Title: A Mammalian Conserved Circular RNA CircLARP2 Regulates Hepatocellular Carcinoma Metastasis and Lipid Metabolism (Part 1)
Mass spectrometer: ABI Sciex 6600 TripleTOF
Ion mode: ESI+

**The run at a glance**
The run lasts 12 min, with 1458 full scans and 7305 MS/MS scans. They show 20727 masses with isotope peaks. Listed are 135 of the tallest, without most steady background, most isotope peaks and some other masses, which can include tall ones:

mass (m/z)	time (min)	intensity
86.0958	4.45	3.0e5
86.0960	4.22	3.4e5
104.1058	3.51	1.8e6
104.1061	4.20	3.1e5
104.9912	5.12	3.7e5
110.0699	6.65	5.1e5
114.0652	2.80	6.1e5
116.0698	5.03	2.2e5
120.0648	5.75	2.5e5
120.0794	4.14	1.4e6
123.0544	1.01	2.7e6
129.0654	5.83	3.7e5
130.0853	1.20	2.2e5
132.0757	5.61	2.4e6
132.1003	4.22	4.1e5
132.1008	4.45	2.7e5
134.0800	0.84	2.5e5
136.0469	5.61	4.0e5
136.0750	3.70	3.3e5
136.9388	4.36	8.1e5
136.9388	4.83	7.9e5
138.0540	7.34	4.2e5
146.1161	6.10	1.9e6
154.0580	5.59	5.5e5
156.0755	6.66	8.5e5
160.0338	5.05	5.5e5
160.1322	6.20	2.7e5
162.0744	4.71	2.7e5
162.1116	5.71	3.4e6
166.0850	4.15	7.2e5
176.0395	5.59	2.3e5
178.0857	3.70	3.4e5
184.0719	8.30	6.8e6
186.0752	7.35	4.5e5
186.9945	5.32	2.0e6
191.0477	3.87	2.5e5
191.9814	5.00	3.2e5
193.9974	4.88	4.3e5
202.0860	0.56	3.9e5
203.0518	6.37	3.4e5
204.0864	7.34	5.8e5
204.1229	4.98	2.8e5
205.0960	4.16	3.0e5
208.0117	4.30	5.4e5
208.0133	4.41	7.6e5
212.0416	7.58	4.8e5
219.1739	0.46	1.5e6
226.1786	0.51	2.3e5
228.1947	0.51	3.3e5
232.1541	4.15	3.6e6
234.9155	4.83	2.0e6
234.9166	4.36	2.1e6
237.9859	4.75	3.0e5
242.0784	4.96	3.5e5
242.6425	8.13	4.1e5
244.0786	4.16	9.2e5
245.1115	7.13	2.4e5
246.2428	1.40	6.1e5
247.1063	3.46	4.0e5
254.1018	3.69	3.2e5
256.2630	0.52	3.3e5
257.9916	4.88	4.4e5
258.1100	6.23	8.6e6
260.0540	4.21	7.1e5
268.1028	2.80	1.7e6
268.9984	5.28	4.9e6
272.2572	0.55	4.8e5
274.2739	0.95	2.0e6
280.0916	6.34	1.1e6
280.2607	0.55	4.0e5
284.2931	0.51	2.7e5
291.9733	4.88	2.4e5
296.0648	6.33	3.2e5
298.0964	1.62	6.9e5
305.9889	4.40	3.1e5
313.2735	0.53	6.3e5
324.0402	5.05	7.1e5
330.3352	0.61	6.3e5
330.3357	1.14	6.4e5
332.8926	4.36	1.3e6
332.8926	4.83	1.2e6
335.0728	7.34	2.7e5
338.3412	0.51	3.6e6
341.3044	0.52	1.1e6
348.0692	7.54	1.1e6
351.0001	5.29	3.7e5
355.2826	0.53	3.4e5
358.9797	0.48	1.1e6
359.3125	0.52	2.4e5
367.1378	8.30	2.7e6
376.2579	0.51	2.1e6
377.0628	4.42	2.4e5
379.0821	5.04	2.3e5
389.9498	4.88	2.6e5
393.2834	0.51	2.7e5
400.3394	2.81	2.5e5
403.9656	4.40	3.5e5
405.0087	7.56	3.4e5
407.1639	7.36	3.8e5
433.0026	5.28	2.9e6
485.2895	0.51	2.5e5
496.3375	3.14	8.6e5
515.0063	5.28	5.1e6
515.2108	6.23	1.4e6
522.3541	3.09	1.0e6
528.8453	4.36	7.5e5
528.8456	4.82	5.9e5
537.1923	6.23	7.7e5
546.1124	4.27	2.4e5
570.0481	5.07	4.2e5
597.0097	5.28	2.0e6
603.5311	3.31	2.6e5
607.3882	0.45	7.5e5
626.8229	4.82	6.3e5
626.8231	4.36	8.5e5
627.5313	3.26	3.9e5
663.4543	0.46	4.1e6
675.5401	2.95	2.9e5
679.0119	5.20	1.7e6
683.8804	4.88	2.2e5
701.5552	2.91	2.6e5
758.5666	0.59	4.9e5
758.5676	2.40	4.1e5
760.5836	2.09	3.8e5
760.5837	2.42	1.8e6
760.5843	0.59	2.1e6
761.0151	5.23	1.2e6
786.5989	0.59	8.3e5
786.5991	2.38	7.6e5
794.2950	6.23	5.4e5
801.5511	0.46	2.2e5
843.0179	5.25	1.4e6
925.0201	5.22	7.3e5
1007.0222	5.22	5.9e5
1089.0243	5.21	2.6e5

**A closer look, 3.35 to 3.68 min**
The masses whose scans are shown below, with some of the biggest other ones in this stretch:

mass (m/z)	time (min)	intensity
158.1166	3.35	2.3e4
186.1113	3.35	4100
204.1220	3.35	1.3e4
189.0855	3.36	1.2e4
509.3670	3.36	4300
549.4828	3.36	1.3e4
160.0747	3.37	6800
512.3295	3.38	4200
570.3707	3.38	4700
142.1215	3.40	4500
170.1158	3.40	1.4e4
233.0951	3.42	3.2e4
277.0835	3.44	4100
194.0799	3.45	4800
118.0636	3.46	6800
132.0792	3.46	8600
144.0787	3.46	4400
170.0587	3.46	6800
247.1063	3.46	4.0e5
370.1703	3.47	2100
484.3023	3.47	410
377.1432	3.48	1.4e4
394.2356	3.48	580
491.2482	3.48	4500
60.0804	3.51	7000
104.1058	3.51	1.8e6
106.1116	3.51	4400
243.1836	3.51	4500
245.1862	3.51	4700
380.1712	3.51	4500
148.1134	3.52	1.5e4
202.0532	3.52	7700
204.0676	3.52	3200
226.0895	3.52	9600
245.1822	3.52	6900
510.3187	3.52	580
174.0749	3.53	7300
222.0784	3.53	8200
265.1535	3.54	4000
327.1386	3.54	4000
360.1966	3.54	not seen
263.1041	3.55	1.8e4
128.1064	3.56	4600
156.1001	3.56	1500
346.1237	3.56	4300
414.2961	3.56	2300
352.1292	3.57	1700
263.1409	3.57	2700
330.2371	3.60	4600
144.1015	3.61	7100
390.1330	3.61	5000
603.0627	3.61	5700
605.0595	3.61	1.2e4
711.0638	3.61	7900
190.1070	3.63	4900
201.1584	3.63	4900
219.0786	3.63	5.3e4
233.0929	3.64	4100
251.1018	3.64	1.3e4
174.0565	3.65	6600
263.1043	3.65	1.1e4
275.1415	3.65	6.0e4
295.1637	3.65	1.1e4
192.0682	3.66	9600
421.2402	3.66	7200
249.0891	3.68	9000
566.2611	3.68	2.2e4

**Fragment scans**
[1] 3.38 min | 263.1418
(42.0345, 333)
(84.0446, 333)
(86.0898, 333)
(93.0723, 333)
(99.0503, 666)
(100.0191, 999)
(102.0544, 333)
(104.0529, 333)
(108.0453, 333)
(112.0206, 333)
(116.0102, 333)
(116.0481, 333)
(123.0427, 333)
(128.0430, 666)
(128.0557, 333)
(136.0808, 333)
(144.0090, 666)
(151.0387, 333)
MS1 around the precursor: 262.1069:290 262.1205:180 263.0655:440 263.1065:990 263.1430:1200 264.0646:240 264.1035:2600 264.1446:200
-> Best ion formula, uncertain: C11H23N2O3S+. Another ion of the same compound would help confirm this. The spectrum may be mixed.

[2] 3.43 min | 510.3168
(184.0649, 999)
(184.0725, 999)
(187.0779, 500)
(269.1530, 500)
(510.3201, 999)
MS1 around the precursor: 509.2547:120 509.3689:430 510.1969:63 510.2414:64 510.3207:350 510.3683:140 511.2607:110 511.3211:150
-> Best ion formula, uncertain: C24H49NO8P+. Estimated probability 0.56. Class: Glycerophospholipids. The spectrum may be mixed.

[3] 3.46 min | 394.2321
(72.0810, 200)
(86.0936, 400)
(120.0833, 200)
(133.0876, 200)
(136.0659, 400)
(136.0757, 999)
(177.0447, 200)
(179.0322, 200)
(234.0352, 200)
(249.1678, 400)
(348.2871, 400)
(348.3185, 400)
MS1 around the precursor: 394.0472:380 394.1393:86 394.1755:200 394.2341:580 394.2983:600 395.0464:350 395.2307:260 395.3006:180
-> Best ion formula, uncertain: C20H32N3O5+. The call may need more than this one scan. Estimated probability 0.73. The spectrum may be mixed.
Candidates for C20H31N3O5 [M+H]+, with the chance of each:
- Leu-Val-Tyr, CC(C)CC(N)C(=O)NC(C(=O)NC(Cc1ccc(O)cc1)C(=O)O)C(C)C 0.26
- Ile-Val-Tyr, CCC(C)C(N)C(=O)NC(C(=O)NC(Cc1ccc(O)cc1)C(=O)O)C(C)C 0.08
- none of these 0.66

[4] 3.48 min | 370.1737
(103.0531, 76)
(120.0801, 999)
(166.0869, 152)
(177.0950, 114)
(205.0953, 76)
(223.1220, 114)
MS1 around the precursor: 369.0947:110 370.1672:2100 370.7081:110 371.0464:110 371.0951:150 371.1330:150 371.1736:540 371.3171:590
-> Fragments: 166.0869 C9H12NO2+, 120.0801 C8H10N+. C20H24N3O4+; most likely C20H23N3O4 as [M+H]+. No structure assigned. Estimated probability 0.95.
Candidates for C20H23N3O4 [M+H]+, with the chance of each:
- Gly-Phe-Phe, NCC(=O)NC(Cc1ccccc1)C(=O)NC(Cc1ccccc1)C(=O)O 0.19
- Phe-Gly-Phe, NC(Cc1ccccc1)C(=O)NCC(=O)NC(Cc1ccccc1)C(=O)O 0.06
- none of these 0.75

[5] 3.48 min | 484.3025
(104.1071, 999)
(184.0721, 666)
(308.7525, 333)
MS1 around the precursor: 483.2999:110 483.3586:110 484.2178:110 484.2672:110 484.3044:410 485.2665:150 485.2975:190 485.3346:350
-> Assigned product ions: 184.0721 C5H15NO4P+, 104.1071 C5H14NO+. Best ion formula, uncertain: C22H47NO8P+. Estimated probability 0.50. The spectrum may be mixed.
Candidates, with the chance of each:
- CC(C)CCCCCCCCCCC(=O)OCC(COP(=O)([O-])OCC[N+](C)(C)C)OO as [M+H]+ 0.12
- CCCCCCC(=O)OCC(COP(=O)(O)OCC[N+](C)(C)C)OC(O)CCCCCC as [M]+ 0.04
- CCCCCCCCCCCCCC(=O)OCC(COP(=O)(O)OCC[N+](C)(C)C)OO as [M]+ 0.03
- none of these 0.81

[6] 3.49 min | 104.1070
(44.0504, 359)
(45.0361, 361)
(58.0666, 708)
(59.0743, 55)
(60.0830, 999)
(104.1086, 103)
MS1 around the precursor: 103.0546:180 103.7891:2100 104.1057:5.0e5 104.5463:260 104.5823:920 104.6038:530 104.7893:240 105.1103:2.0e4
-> Ion formula C5H14NO+; adduct and structure open. This scan alone may not settle the call. Much of the strong signal is not assigned to this ion.

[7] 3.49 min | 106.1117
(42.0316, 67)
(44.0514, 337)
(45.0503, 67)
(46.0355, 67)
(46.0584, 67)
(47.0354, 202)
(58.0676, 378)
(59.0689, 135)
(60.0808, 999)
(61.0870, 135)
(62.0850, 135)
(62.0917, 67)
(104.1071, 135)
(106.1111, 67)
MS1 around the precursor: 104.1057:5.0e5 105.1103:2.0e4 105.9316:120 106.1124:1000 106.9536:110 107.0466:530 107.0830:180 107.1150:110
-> By mass alone: 60.0808 C3H10N+. The spectrum may be mixed.

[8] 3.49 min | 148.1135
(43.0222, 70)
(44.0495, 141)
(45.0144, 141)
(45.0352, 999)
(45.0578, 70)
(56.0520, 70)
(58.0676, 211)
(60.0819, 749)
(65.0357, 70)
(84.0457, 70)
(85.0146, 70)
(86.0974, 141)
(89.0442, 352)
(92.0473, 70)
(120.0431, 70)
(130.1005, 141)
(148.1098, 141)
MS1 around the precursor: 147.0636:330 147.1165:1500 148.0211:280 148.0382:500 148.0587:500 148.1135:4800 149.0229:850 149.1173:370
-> By mass alone: 44.0495 C2H6N+.

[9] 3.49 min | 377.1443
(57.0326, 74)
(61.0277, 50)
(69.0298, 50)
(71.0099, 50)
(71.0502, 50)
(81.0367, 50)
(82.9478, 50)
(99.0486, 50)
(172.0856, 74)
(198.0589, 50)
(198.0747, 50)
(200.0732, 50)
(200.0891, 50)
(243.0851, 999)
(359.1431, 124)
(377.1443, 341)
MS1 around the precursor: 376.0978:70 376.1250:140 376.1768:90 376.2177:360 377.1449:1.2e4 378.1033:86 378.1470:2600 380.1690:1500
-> [M+H]+ of C17H20N4O6. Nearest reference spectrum Riboflavin, Cc1cc2nc3c(O)nc(=O)nc-3n(CC(O)C(O)C(O)CO)c2cc1C; the fit is partial, so an isomer is as likely.

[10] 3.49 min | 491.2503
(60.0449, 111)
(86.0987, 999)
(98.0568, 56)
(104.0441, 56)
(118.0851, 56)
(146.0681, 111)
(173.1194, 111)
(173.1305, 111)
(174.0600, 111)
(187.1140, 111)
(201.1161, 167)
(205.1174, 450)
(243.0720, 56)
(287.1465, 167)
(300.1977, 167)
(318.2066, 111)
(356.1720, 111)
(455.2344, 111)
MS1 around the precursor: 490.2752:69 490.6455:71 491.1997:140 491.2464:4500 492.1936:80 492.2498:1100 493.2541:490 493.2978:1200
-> Fragments: 205.1174 C8H17N2O4+, 201.1161 C8H17N4S+, 187.1140 C10H19OS+, 60.0449 C2H6NO+. C21H39N4O7S+; most likely C21H38N4O7S as [M+H]+. No structure assigned. Estimated probability 0.92.
Candidates for C21H38N4O7S [M+H]+, with the chance of each:
- CSCCC(NC(C)=O)C(=O)NC(CC(C)C)C(=O)NC(CO)C(=O)NC(C(=O)O)C(C)C (in silico) 0.17
- none of these 0.83

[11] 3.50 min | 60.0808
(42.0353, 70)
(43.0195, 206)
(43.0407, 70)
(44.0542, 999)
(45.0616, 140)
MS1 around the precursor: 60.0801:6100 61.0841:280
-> Ion formula C3H10N+; adduct and structure open. May be an in-source fragment. Much of the strong signal is not assigned to this ion.

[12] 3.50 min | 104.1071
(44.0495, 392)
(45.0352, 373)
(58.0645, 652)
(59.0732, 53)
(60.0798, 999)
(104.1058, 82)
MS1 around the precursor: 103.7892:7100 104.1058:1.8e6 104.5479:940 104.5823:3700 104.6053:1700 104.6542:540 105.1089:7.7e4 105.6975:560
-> Assigned product ions: 60.0798 C3H10N+, 58.0645 C3H8N+. Choline, C5H14NO, [M]+, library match (level 2). SMILES C[N+](C)(C)CCO

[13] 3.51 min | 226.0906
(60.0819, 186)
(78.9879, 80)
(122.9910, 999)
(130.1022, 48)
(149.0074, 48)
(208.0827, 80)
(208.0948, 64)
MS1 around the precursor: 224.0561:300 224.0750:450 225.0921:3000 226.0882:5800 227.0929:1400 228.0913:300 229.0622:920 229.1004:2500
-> Ranked ion formulas (unconfirmed): C11H16NO2S+ 0.20. By mass alone: 60.0819 C3H10N+.

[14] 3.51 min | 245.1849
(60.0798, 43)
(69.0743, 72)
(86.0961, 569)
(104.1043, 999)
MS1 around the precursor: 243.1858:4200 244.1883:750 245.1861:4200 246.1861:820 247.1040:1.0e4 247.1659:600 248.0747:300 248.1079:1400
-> Assigned ions: 86.0961 C5H12N+, 60.0798 C3H10N+. Best ion formula, uncertain: C12H25N2O3+. Much of the strong signal is not assigned to this ion.

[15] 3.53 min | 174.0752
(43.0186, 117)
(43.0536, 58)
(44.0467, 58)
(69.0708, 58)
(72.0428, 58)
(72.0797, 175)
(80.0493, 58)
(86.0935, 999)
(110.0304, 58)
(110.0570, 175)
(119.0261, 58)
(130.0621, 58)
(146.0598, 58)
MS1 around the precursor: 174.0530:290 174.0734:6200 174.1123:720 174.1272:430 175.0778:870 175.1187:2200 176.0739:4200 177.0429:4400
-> Best ion formula, uncertain: C7H12NO4+. The call may need more than this one scan. Much of the strong signal is not assigned to this ion.

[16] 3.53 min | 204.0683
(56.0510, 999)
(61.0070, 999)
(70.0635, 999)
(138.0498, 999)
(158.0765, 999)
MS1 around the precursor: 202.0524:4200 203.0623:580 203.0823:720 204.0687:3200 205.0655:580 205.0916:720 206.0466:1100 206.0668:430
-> Ion formula C8H14NO3S+; adduct and structure open. Another ion of the same compound would help confirm this.

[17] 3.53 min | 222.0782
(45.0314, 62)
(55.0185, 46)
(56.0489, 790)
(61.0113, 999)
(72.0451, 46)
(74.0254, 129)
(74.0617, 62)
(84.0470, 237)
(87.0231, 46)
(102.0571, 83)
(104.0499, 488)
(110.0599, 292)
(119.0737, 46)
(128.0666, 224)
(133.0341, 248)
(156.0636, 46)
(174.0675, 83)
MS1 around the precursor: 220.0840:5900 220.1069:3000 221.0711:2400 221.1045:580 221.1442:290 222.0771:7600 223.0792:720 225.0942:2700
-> Fragment formulas: 110.0599 C6H8NO+, 104.0499 C7H6N+, 72.0451 C3H6NO+, 61.0113 C2H5S+, 56.0489 C3H6N+, 55.0185 C3H3O+. C8H16NO4S+; most likely C8H15NO4S as [M+H]+. No structure assigned. Estimated probability 0.94.

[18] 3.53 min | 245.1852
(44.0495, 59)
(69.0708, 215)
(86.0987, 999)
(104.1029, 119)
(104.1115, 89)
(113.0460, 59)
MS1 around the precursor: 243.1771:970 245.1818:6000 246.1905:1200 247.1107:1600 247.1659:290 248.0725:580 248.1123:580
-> Fragment formulas: 69.0708 C5H9+, 44.0495 C2H6N+. C12H25N2O3+; most likely C12H24N2O3 as [M+H]+. No structure assigned. Much of the strong signal is not assigned to this ion.

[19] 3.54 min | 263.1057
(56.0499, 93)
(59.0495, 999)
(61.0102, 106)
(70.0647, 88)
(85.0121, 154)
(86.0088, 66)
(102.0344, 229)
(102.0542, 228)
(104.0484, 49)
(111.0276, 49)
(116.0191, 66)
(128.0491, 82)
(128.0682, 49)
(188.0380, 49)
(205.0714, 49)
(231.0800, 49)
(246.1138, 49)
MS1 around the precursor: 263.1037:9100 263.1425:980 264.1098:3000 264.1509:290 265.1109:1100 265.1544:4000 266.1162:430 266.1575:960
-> By mass alone: 102.0542 C4H8NO2+, 102.0344 C7H4N+, 70.0647 C4H8N+, 59.0495 C3H7O+, 56.0499 C3H6N+.

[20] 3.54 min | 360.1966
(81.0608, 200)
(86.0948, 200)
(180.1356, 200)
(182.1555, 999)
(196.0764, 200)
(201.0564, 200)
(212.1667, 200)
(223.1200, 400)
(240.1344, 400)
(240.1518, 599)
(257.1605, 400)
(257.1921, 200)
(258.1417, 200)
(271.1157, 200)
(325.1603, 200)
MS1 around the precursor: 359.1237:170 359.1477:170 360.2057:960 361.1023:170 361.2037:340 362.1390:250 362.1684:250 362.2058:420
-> Neutral losses: H2O + NH3 to 325.1603, C6H12O6 to 180.1356.

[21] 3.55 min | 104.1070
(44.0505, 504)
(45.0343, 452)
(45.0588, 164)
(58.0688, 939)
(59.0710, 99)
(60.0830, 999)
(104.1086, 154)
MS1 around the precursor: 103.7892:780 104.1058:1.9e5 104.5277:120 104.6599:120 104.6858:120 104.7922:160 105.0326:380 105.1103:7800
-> Ion formula C5H14NO+; adduct and structure open. This scan alone may not settle the call. Much of the strong signal is not assigned to this ion.

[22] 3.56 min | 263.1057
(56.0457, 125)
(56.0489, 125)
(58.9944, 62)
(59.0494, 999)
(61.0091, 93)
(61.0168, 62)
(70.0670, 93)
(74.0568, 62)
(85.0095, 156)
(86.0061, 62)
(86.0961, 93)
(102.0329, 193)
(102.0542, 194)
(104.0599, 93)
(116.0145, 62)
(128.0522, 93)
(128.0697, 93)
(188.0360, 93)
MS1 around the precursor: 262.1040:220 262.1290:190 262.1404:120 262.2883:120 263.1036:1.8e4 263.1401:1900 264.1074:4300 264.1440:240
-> Ion formula C10H19N2O4S+; adduct and structure open. Another ion of the same compound would help confirm this. Estimated probability 0.97.

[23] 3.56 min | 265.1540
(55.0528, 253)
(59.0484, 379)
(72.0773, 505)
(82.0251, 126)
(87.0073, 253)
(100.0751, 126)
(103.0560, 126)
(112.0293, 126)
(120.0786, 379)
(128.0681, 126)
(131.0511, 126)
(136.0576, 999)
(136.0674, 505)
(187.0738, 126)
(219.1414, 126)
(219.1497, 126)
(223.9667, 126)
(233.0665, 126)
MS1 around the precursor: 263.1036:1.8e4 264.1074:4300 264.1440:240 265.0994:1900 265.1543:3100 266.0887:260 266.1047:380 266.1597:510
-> Ion formula C14H21N2O3+; adduct and structure open. This scan alone may not settle the call. Much of the strong signal is not assigned to this ion.

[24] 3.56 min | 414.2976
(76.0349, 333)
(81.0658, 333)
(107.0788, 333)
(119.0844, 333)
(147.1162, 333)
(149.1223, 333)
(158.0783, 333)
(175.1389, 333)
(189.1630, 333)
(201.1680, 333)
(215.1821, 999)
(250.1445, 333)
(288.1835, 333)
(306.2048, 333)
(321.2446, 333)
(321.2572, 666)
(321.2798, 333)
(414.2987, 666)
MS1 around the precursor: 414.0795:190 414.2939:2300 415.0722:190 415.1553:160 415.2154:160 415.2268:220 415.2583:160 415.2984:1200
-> Assigned product ions: 321.2572 C24H33+, 306.2048 C18H28NO3+, 250.1445 C14H20NO3+, 189.1630 C14H21+, 147.1162 C11H15+, 119.0844 C9H11+. Best ion formula, uncertain: C26H40NO3+.

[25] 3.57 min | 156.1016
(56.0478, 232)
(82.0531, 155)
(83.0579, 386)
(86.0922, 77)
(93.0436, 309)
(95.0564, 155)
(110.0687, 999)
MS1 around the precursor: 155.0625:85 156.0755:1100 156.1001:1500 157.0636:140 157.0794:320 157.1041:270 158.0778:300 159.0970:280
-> Best ion formula, uncertain: C8H14NO2+. The call may need more than this one scan. Much of the strong signal is not assigned to this ion.

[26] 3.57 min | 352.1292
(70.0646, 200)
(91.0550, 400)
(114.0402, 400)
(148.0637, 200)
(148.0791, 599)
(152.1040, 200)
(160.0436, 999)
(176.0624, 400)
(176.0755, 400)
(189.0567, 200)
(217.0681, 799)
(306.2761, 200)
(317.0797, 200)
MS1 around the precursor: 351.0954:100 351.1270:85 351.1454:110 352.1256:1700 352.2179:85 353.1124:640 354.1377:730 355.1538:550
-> Fragment formulas: 217.0681 C13H13OS+, 160.0436 C6H10NO2S+, 152.1040 C4H14N3O3+, 148.0791 C6H14NOS+, 91.0550 C7H7+, 70.0646 C4H8N+. [M+NH4]+ of C16H18N2O4S; a weak lead is Penicillin G, CC1(C)SC2C(NC(=O)Cc3ccccc3)C(=O)N2C1C(=O)O or something close to it. Estimated probability 0.55.

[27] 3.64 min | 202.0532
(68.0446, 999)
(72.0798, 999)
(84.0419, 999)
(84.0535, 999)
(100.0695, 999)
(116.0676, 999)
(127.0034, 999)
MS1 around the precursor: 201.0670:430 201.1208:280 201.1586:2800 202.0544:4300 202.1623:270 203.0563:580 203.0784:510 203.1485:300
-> Ion formula C8H12NO3S+; adduct and structure open. Another ion of the same compound would help confirm this. Much of the strong signal is not assigned to this ion.

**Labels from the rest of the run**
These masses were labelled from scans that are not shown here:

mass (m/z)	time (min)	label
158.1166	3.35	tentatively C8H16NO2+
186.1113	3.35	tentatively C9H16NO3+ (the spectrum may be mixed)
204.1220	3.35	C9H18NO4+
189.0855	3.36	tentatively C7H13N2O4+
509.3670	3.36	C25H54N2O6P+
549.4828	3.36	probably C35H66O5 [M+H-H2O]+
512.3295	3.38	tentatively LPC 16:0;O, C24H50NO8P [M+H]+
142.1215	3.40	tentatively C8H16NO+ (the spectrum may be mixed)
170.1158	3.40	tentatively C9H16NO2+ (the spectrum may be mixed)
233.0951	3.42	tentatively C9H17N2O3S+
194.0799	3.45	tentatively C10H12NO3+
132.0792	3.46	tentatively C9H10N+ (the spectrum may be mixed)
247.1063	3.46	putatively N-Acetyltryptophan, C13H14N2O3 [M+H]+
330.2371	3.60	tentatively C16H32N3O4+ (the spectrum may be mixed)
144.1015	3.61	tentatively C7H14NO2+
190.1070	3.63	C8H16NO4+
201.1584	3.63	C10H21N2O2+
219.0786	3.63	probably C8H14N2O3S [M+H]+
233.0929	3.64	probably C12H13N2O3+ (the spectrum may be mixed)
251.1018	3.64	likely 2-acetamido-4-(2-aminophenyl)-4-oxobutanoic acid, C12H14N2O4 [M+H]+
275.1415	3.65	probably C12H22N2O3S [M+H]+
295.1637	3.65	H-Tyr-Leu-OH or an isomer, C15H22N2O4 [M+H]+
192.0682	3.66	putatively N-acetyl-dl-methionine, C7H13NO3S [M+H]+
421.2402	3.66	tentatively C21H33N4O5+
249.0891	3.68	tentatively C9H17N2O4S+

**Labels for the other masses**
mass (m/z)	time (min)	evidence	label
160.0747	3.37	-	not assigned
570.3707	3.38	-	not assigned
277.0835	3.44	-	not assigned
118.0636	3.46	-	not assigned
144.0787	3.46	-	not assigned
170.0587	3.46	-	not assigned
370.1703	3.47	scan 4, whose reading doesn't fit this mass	not assigned
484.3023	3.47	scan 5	tentatively C22H47NO8P+ (the spectrum may be mixed)
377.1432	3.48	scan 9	tentatively Riboflavin or an isomer, C17H20N4O6 [M+H]+
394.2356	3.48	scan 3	tentatively C20H32N3O5+ (the spectrum may be mixed)
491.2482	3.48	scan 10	probably C21H38N4O7S [M+H]+
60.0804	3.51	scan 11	probably C3H10N+ (the spectrum may be mixed)
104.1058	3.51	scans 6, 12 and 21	putatively Choline, C5H14NO [M]+
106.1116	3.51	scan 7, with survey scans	probably an isotope peak of 104.1058
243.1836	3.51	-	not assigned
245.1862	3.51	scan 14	tentatively C12H25N2O3+ (the spectrum may be mixed)
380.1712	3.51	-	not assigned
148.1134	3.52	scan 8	not assigned
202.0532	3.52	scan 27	probably C8H12NO3S+ (the spectrum may be mixed)
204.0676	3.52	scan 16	probably C8H14NO3S+
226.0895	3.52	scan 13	not assigned
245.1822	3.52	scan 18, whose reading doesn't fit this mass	not assigned
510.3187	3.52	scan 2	tentatively C24H49NO8P+ (the spectrum may be mixed)
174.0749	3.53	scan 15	tentatively C7H12NO4+ (the spectrum may be mixed)
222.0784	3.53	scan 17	probably C8H15NO4S [M+H]+
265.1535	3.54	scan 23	probably C14H21N2O3+ (the spectrum may be mixed)
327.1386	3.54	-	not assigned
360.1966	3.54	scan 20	not assigned
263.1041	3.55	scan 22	probably C10H19N2O4S+
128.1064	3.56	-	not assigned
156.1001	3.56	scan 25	tentatively C8H14NO2+ (the spectrum may be mixed)
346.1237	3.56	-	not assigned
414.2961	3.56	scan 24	tentatively C26H40NO3+
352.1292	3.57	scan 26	tentatively Penicillin G or an isomer, C16H18N2O4S [M+NH4]+
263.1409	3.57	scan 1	tentatively C11H23N2O3S+ (the spectrum may be mixed)
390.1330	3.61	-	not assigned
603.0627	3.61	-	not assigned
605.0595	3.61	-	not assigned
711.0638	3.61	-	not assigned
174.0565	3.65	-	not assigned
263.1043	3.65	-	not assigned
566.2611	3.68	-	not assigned